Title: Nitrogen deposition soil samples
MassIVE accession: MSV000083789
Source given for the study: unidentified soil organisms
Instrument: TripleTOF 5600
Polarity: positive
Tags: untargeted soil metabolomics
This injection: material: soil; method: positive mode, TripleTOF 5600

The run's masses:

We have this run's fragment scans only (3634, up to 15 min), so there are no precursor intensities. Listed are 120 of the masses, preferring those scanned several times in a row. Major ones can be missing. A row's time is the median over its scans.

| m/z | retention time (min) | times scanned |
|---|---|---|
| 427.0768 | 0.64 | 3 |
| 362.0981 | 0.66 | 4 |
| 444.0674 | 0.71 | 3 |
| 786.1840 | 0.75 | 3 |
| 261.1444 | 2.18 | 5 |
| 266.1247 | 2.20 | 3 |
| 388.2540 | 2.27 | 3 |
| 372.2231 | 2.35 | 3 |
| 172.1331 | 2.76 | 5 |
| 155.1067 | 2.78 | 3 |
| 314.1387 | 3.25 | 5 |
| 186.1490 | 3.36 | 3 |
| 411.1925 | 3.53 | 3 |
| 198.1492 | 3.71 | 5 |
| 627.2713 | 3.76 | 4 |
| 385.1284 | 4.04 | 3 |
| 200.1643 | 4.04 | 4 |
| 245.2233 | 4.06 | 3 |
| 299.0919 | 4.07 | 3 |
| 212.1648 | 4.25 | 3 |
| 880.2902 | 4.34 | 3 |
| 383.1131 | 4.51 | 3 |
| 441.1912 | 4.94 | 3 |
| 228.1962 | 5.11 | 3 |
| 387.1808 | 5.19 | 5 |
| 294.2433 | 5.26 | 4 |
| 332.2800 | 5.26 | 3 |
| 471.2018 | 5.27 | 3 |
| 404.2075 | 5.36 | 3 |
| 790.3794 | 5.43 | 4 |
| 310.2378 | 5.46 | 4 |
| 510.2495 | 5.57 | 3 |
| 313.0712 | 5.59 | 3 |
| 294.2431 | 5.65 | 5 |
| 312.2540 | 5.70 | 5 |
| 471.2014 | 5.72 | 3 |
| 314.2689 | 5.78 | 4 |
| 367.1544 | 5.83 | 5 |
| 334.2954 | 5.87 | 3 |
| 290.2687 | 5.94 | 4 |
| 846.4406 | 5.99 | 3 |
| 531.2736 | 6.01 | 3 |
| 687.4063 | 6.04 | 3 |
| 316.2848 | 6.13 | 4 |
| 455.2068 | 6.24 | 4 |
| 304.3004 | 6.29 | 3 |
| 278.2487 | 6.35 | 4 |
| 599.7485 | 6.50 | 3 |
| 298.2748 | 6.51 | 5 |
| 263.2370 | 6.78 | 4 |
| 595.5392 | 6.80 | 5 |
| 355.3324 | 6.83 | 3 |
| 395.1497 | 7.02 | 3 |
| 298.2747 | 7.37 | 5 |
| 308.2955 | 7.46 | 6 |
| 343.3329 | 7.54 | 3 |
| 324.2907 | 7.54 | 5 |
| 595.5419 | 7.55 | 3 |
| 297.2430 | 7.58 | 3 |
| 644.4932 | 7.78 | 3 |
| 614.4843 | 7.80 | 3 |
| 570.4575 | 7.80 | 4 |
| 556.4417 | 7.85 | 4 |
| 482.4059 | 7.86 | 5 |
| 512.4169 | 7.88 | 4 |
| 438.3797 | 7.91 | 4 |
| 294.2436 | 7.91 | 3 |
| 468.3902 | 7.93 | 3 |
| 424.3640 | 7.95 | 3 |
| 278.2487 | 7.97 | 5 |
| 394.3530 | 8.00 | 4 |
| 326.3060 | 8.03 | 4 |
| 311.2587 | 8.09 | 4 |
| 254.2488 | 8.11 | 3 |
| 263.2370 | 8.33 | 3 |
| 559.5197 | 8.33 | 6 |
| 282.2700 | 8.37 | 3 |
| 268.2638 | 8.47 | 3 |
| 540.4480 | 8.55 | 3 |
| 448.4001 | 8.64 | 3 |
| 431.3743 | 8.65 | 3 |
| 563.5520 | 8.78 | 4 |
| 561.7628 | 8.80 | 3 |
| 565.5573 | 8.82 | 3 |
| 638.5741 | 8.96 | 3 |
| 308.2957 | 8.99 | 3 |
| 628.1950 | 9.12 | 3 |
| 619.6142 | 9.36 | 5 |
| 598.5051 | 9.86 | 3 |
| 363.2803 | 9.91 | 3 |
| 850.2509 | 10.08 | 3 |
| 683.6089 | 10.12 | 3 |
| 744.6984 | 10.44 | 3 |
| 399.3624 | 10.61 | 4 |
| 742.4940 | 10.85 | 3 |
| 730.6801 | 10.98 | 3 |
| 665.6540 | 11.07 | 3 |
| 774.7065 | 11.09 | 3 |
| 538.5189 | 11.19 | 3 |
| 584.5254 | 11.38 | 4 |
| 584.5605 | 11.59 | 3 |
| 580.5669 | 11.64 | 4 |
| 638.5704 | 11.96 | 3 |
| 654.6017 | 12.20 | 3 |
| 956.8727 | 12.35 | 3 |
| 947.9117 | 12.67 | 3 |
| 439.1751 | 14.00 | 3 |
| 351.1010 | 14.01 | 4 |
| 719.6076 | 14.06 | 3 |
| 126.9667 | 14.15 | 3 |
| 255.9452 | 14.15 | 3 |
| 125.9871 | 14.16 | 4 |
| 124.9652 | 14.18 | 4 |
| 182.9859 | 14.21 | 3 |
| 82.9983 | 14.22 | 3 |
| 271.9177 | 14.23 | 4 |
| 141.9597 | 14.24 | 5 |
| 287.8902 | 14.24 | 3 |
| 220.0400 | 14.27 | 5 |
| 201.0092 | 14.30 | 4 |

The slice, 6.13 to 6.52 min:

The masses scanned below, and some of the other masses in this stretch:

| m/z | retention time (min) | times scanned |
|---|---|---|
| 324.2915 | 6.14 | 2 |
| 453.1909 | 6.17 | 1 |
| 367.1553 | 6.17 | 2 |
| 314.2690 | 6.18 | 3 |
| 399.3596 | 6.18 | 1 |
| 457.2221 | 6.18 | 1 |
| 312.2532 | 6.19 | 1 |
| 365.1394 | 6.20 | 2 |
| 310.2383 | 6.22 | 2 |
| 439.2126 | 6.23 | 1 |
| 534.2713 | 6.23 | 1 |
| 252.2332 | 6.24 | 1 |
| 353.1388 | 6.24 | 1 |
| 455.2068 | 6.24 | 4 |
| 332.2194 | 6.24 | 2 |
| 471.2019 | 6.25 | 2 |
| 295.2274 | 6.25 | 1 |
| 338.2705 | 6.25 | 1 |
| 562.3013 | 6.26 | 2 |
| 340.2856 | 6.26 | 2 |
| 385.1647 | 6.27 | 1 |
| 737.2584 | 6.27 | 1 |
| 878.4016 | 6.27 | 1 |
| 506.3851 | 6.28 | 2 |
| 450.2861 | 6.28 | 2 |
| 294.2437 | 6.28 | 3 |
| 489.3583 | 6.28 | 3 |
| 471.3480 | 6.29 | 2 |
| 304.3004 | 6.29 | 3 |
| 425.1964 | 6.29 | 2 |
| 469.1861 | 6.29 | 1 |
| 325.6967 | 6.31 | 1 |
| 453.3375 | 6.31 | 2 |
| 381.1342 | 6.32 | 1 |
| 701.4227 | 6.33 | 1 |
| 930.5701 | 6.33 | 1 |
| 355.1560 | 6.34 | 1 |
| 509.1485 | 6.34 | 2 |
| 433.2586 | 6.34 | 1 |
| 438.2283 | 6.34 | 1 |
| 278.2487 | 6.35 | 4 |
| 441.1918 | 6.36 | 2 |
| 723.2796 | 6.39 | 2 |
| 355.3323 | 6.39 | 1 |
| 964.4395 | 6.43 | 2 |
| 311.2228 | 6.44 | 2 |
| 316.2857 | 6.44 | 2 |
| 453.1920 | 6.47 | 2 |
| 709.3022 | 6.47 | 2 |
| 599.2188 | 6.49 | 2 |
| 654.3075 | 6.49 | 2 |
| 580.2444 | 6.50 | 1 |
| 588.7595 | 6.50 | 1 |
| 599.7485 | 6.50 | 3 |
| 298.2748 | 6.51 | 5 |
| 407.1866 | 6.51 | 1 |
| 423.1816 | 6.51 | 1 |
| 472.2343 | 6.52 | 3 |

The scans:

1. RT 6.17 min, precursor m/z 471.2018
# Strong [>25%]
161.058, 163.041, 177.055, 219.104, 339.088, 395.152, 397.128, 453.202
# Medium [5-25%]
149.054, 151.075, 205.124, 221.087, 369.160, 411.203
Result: C26H31O8+; most likely C26H30O8 as [M+H]+. No structure assigned. This scan alone may not settle the call. Estimated probability 0.80.
Peak assignments: 151.075 C9H11O2+; 177.055 C10H9O3+; 205.124 C13H17O2+; 339.088 C19H15O6+; 395.152 C23H23O6+ (loss of C3H8O2); 397.128 C22H21O7+ (loss of C4H10O)

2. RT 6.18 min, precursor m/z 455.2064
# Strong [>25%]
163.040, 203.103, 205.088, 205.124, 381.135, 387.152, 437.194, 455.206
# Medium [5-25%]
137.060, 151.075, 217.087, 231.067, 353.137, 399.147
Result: C26H31O7+; most likely C26H30O7 as [M+H]+. No structure assigned. Estimated probability 0.82.
Peak assignments: 137.060 C8H9O2+; 151.075 C9H11O2+; 163.040 C9H7O3+; 205.088 C12H13O3+; 205.124 C13H17O2+; 217.087 C13H13O3+; 231.067 C13H11O4+; 353.137 C21H21O5+; 381.135 C22H21O6+ (loss of C4H10O); 399.147 C22H23O7+ (loss of C4H8); 437.194 C26H29O6+ (loss of H2O); 455.206 precursor

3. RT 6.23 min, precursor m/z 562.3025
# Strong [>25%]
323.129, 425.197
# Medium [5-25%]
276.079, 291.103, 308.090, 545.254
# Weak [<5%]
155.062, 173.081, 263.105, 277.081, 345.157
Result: Tentative composition C30H44NO9+. Some main peaks are unassigned, so the spectrum may be mixed.

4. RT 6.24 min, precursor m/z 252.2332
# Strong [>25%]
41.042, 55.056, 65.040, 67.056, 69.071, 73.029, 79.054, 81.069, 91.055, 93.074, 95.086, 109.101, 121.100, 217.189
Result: Ion formula C16H30NO+; adduct and structure open. Estimated probability 0.95.
Peak assignments: 65.040 C5H5+; 67.056 C5H7+; 69.071 C5H9+; 79.054 C6H7+; 81.069 C6H9+; 91.055 C7H7+; 95.086 C7H11+; 109.101 C8H13+; 121.100 C9H13+

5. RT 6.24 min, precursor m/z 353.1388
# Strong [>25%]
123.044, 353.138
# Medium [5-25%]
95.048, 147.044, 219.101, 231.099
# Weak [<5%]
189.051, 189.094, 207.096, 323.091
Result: Ion formula C21H21O5+; adduct and structure open. Estimated probability 0.99.
Peak assignments: 95.048 C6H7O+; 123.044 C7H7O2+; 147.044 C9H7O2+; 219.101 C13H15O3+; 323.091 C19H15O5+ (loss of C2H6); 353.138 precursor
Candidates for C21H20O5 [M+H]+, with the chance of each: COc1c2c(cc3c1C1Oc4cc(O)ccc4C1CO3)OC(C)(C)C=C2 0.06; Neorauflavene, COc1c2c(cc3c1C=CC(C)(C)O3)OCC(c1ccc(O)cc1O)=C2 0.05; other 0.89

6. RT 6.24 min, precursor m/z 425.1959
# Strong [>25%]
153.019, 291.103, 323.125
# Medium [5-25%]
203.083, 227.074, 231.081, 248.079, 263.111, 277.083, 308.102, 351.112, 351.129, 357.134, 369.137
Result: Tentative composition C25H29O6+.

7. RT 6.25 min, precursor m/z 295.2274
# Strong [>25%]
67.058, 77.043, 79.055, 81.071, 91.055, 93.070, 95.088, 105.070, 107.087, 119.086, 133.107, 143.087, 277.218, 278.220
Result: Ion formula C18H31O3+; adduct and structure open. Estimated probability 1.00.
Peak assignments: 79.055 C6H7+; 81.071 C6H9+; 91.055 C7H7+; 93.070 C7H9+; 105.070 C8H9+; 107.087 C8H11+; 119.086 C9H11+; 143.087 C11H11+; 277.218 C18H29O2+ (loss of H2O)

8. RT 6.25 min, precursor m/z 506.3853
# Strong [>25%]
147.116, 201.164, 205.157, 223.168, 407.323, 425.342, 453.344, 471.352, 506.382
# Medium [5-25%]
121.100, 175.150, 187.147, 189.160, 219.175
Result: Ion formula C30H52NO5+; adduct and structure open. This scan alone may not settle the call. Estimated probability 0.93.
Peak assignments: 147.116 C11H15+; 175.150 C13H19+; 187.147 C14H19+; 201.164 C15H21+; 219.175 C15H23O+; 223.168 C14H23O2+; 425.342 C29H45O2+; 471.352 C30H47O4+ (loss of H2O + NH3); 506.382 precursor

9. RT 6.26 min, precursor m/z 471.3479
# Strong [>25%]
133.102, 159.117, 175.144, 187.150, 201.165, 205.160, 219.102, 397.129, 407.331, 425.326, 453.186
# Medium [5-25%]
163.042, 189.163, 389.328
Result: Ion formula C30H47O4+; adduct and structure open. Estimated probability 0.99.
Peak assignments: 133.102 C10H13+; 159.117 C12H15+; 187.150 C14H19+; 189.163 C14H21+; 201.165 C15H21+; 205.160 C14H21O+; 219.102 C13H15O3+; 407.331 C29H43O+ (loss of CH2O2 + H2O)

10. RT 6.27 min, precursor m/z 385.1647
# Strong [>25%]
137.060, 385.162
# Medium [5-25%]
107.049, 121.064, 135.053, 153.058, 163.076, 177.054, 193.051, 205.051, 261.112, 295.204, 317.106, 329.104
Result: [M+H]+ of C22H24O6; a weak lead is COc1ccc(C2COc3cc(OC)c(CC=C(C)C)c(O)c3C2=O)c(O)c1 or something close to it. Estimated probability 0.51.
Peak assignments: 107.049 C7H7O+; 121.064 C8H9O+; 137.060 C8H9O2+; 163.076 C10H11O2+; 177.054 C10H9O3+; 193.051 C10H9O4+; 205.051 C11H9O4+; 261.112 C15H17O4+; 329.104 C18H17O6+ (loss of C4H8); 385.162 precursor

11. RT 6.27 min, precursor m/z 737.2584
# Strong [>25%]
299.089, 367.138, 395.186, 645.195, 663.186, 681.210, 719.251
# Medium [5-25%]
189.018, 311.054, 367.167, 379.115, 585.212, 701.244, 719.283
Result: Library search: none. Formula candidates: C42H41O12+ 0.53; C40H42NaO12+ 0.09; C37H41N2O14+ 0.08. The first would be C42H40O12 as [M+H]+. Under C42H41O12+: fragment formulas: 719.251 C42H39O11+, 701.244 C42H37O10+, 663.186 C38H31O11+, 645.195 C35H33O12+, 395.186 C24H27O5+, 367.167 C26H23O2+, 367.138 C18H23O8+, 311.054 C17H11O6+. Losses from the precursor: H2O to 719.251.

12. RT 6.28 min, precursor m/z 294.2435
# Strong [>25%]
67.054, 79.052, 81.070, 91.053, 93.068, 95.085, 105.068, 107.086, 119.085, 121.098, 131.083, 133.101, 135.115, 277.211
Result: Ion formula C18H32NO2+; adduct and structure open. Estimated probability 0.97.
Peak assignments: 67.054 C5H7+; 81.070 C6H9+; 91.053 C7H7+; 95.085 C7H11+; 107.086 C8H11+; 119.085 C9H11+; 133.101 C10H13+

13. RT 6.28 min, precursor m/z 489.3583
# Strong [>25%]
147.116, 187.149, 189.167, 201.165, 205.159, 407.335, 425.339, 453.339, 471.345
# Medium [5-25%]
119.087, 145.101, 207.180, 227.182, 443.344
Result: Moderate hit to euscaphic acid, CC1CCC2(C(=O)O)CCC3(C)C(=CCC4C5(C)CC(O)C(O)C(C)(C)C5CCC43C)C2C1(C)O; C30H48O5 as [M+H]+. The formula is firmer than the structure. Could also be arjunic acid (CC1(C)CCC2(C(=O)O)CCC3(C)C(=CCC4C5(C)CC(O)C(O)C(C)(C)C5CCC43C)C2C1O).
Peak assignments: 119.087 C9H11+; 145.101 C11H13+; 147.116 C11H15+; 187.149 C14H19+; 201.165 C15H21+; 205.159 C14H21O+; 407.335 C29H43O+; 425.339 C29H45O2+ (loss of CH2O2 + H2O); 453.339 C30H45O3+ (loss of 2 H2O)

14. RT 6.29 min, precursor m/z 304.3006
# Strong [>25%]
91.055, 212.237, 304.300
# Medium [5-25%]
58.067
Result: [M]+ of C21H38N: Benzododecinium, CCCCCCCCCCCC[N+](C)(C)Cc1ccccc1, or an isomer much like it. Estimated probability 0.96. Class: Benzene and substituted derivatives.
Peak assignments: 91.055 C7H7+; 212.237 C14H30N+ (loss of C7H8); 304.300 precursor
Candidates for C21H38N [M]+, with the chance of each: Benzododecinium, CCCCCCCCCCCC[N+](C)(C)Cc1ccccc1 0.48; other 0.52

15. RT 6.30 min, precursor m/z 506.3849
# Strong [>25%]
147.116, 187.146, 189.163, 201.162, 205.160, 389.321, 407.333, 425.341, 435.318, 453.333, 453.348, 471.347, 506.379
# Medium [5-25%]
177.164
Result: Elutes with scan 13, and together they fit one molecule, C30H48O5, as [M+H]+ there and [M+NH4]+ here. So this ion is probably C30H52NO5+.
Peak assignments: 147.116 C11H15+; 177.164 C13H21+; 189.163 C14H21+; 201.162 C15H21+; 205.160 C14H21O+; 389.321 C29H41+; 407.333 C29H43O+; 425.341 C29H45O2+; 453.333 C30H45O3+ (loss of 2 H2O + NH3); 471.347 C30H47O4+ (loss of H2O + NH3)

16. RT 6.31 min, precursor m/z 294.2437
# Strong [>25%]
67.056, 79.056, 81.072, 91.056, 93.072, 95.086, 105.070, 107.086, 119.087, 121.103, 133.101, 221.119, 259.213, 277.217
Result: Tentative composition C18H32NO2+. Estimated probability 0.85.
Peak assignments: 67.056 C5H7+; 79.056 C6H7+; 81.072 C6H9+; 93.072 C7H9+; 95.086 C7H11+; 105.070 C8H9+; 107.086 C8H11+; 119.087 C9H11+; 121.103 C9H13+; 133.101 C10H13+; 277.217 C18H29O2+ (loss of NH3)

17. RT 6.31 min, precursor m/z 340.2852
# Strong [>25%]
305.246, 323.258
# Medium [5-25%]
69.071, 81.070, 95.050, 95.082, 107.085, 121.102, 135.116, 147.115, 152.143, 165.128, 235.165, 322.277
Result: Ion formula C20H38NO3+; adduct and structure open. Estimated probability 1.00.
Peak assignments: 69.071 C5H9+; 81.070 C6H9+; 95.050 C6H7O+; 107.085 C8H11+; 121.102 C9H13+; 135.116 C10H15+; 152.143 C10H18N+; 165.128 C11H17O+; 305.246 C20H33O2+ (loss of H2O + NH3); 322.277 C20H36NO2+ (loss of H2O); 323.258 C20H35O3+ (loss of NH3)

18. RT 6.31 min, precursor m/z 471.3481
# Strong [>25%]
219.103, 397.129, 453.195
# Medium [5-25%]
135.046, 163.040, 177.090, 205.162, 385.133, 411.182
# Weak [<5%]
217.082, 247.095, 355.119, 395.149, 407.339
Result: Elutes with scan 13, and the two masses fit one molecule, C30H48O5, as [M+H]+ there and [M+H-H2O]+ here. So this ion is probably C30H47O4+.
Peak assignments: 135.046 C8H7O2+; 163.040 C9H7O3+; 177.090 C11H13O2+; 219.103 C13H15O3+; 247.095 C14H15O4+
Candidates, with the chance of each: euscaphic acid, CC1CCC2(C(=O)O)CCC3(C)C(=CCC4C5(C)CC(O)C(O)C(C)(C)C5CCC43C)C2C1(C)O as [M+H-H2O]+ 0.14; Goreishic acid I, CC1=C2C3=CCC4C5(C)CC(O)C(O)C(C)(C)C5CCC4(C)C3(C)CCC2(C(=O)O)CCC1C as [M+H]+ 0.07; Camaldulenic acid, CC1(C)CCC2(C(=O)O)CCC3(C)C(=C2C1)C=CC1C2(C)CC(O)C(O)C(C)(C)C2CCC13C as [M+H]+ 0.06; Lup-20(29)-en-28-oic acid, 2,3-dihydroxy-, C=C(C)C1CCC2(C(=O)O)CCC3(C)C(=CCC4C5(C)CC(O)C(O)C(C)(C)C5CCC43C)C12 as [M+H]+ 0.03; other 0.70

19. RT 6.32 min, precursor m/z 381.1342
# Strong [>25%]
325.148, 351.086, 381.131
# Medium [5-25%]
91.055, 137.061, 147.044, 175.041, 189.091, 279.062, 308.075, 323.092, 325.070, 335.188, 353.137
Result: Tentative composition C22H21O6+. May be an in-source fragment. Estimated probability 0.78.
Peak assignments: 91.055 C7H7+; 137.061 C8H9O2+; 147.044 C9H7O2+; 175.041 C10H7O3+; 189.091 C12H13O2+; 323.092 C19H15O5+ (loss of C3H6O); 325.070 C18H13O6+ (loss of C4H8); 351.086 C20H15O6+ (loss of C2H6); 353.137 C21H21O5+ (loss of CO); 381.131 precursor

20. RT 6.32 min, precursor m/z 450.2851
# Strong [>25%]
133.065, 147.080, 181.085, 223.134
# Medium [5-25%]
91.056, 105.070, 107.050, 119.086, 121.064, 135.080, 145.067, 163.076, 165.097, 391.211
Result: C25H40NO6+; most likely C25H36O6 as [M+NH4]+. No structure assigned. Estimated probability 0.98.
Peak assignments: 105.070 C8H9+; 107.050 C7H7O+; 119.086 C9H11+; 121.064 C8H9O+; 133.065 C9H9O+; 135.080 C9H11O+; 147.080 C10H11O+; 163.076 C10H11O2+; 181.085 C10H13O3+; 223.134 C13H19O3+; 391.211 C22H31O6+ (loss of C3H9N)

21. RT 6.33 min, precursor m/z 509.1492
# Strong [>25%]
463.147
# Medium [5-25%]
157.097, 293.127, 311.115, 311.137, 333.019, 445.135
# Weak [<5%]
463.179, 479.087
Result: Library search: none. Formula: undetermined. Losses from the precursor: CH2O2 to 463.147, CH2O2 + H2O to 445.135.

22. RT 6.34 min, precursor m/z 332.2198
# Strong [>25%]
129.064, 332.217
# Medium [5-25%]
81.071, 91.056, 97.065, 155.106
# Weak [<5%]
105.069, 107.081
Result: Ion formula C18H31NNaO3+; adduct and structure open. This ion alone may not settle the call.

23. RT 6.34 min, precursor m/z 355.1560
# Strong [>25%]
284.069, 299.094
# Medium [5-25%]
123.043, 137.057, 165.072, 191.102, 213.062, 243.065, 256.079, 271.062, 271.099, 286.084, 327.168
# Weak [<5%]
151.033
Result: C21H23O5+; most likely C21H22O5 as [M+H]+. No structure assigned. Estimated probability 0.90. Class: 2-arylbenzofuran flavonoids.
Peak assignments: 123.043 C7H7O2+; 243.065 C14H11O4+; 271.062 C15H11O5+ (loss of C6H12); 271.099 C16H15O4+ (loss of C5H8O); 299.094 C17H15O5+ (loss of C4H8)
Candidates for C21H22O5 [M+H]+, with the chance of each: Gancaonin I, COc1cc2oc(-c3ccc(O)cc3O)cc2c(OC)c1CC=C(C)C 0.19; COc1cc(O)ccc1-c1cc2c(OC)c(CC=C(C)C)c(O)cc2o1 0.06; Glycybenzofuran, COc1c(CC=C(C)C)c(O)cc(O)c1-c1oc2cc(O)ccc2c1C 0.05; other 0.70

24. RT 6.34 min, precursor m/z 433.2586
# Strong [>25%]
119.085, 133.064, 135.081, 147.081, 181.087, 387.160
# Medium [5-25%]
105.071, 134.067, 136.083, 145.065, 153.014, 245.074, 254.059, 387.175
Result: Ion formula C25H37O6+; adduct and structure open. This ion alone may not settle the call. Estimated probability 0.97.
Peak assignments: 105.071 C8H9+; 119.085 C9H11+; 133.064 C9H9O+; 135.081 C9H11O+; 145.065 C10H9O+; 147.081 C10H11O+; 181.087 C10H13O3+

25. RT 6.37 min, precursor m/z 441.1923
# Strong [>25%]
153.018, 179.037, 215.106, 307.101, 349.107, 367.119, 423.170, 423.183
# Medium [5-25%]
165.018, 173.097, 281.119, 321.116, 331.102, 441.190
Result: Ion formula C25H29O7+; adduct and structure open. Estimated probability 1.00.
Peak assignments: 153.018 C7H5O4+; 165.018 C8H5O4+; 173.097 C12H13O+; 215.106 C14H15O2+; 281.119 C18H17O3+; 367.119 C21H19O6+ (loss of C4H10O); 423.183 C25H27O6+ (loss of H2O); 441.190 precursor

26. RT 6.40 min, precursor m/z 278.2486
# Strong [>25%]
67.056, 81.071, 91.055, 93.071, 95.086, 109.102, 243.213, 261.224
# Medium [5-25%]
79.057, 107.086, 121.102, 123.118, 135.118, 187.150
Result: Ion formula C18H32NO+; adduct and structure open. Estimated probability 0.98. Class: Fatty Acyls.
Peak assignments: 67.056 C5H7+; 81.071 C6H9+; 91.055 C7H7+; 93.071 C7H9+; 95.086 C7H11+; 107.086 C8H11+; 109.102 C8H13+; 121.102 C9H13+; 123.118 C9H15+; 135.118 C10H15+; 243.213 C18H27+ (loss of H2O + NH3); 261.224 C18H29O+ (loss of NH3)

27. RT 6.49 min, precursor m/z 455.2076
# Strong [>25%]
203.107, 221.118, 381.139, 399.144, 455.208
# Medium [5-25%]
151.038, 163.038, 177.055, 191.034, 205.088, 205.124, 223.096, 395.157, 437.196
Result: C26H31O7+; most likely C26H30O7 as [M+H]+. No structure assigned. Estimated probability 0.82.
Peak assignments: 151.038 C8H7O3+; 163.038 C9H7O3+; 177.055 C10H9O3+; 191.034 C10H7O4+; 203.107 C13H15O2+; 205.088 C12H13O3+; 205.124 C13H17O2+; 221.118 C13H17O3+; 223.096 C12H15O4+; 399.144 C22H23O7+ (loss of C4H8); 437.196 C26H29O6+ (loss of H2O); 455.208 precursor

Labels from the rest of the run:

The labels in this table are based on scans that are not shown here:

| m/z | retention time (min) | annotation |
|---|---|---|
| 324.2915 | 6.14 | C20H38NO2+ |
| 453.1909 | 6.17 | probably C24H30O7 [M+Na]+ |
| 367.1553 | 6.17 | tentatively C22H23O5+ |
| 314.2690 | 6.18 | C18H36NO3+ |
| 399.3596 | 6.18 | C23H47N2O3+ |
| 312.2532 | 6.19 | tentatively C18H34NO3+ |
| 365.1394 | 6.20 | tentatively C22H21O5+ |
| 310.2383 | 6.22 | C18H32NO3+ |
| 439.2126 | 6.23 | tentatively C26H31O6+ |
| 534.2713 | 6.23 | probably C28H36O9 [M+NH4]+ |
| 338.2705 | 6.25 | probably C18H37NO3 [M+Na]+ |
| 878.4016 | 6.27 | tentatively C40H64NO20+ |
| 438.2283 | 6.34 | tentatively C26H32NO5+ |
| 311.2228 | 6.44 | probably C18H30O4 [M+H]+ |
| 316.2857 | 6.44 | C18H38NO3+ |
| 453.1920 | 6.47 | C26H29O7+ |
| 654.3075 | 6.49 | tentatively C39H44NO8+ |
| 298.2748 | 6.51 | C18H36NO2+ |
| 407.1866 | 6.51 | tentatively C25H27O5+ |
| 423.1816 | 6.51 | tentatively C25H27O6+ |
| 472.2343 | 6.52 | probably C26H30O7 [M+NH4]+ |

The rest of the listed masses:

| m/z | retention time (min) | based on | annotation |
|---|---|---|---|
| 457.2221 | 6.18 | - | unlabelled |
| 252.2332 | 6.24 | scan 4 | C16H30NO+ |
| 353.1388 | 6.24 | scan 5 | C21H21O5+ |
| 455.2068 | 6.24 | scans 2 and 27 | probably C26H30O7 [M+H]+ |
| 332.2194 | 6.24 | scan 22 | probably C18H31NNaO3+ |
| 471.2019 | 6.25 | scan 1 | probably C26H30O8 [M+H]+ |
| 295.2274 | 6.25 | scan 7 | C18H31O3+ |
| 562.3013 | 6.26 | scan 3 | tentatively C30H44NO9+ (the spectrum may be mixed) |
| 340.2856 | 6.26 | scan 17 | C20H38NO3+ |
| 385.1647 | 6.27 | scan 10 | tentatively COc1ccc(C2COc3cc(OC)c(CC=C(C)C)c(O)c3C2=O)c(O)c1 or an isomer, C22H24O6 [M+H]+ |
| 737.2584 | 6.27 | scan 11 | unlabelled |
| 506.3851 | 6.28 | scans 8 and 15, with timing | probably [M+NH4]+ of the molecule that gives 489.3583 (tentatively euscaphic acid or an isomer) |
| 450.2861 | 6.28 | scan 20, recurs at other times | probably C25H36O6 [M+NH4]+ (perhaps background, or a peak's tail) |
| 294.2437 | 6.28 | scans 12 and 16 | C18H32NO2+ |
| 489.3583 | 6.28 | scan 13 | tentatively euscaphic acid or an isomer, C30H48O5 [M+H]+ |
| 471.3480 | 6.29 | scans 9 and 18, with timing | probably [M+H-H2O]+ of the molecule that gives 489.3583 (tentatively euscaphic acid or an isomer) |
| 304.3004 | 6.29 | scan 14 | Benzododecinium or an isomer, C21H38N [M]+, usually a lab contaminant |
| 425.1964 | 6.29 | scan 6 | tentatively C25H29O6+ |
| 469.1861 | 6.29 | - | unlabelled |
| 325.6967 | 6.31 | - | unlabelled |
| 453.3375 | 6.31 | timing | probably [M+H-2H2O]+ of the molecule that gives 489.3583 (tentatively euscaphic acid or an isomer) |
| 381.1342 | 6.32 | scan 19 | tentatively C22H21O6+ |
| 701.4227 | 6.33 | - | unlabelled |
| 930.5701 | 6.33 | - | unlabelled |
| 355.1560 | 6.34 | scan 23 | probably C21H22O5 [M+H]+ |
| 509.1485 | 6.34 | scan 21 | unlabelled |
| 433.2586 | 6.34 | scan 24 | probably C25H37O6+ |
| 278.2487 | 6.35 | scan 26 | C18H32NO+ |
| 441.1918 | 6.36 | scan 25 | C25H29O7+ |
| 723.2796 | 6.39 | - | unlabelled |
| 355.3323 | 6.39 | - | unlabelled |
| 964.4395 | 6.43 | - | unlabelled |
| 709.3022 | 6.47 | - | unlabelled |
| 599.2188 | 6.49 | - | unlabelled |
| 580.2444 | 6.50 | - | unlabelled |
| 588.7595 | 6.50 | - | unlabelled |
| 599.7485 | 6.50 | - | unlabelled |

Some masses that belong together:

- At 6.28 min, 4 masses probably come from one molecule, tentatively euscaphic acid or an isomer (C30H48O5): 489.3583 [M+H]+, 506.3851 [M+NH4]+, 471.3480 [M+H-H2O]+ and 453.3375 [M+H-2H2O]+.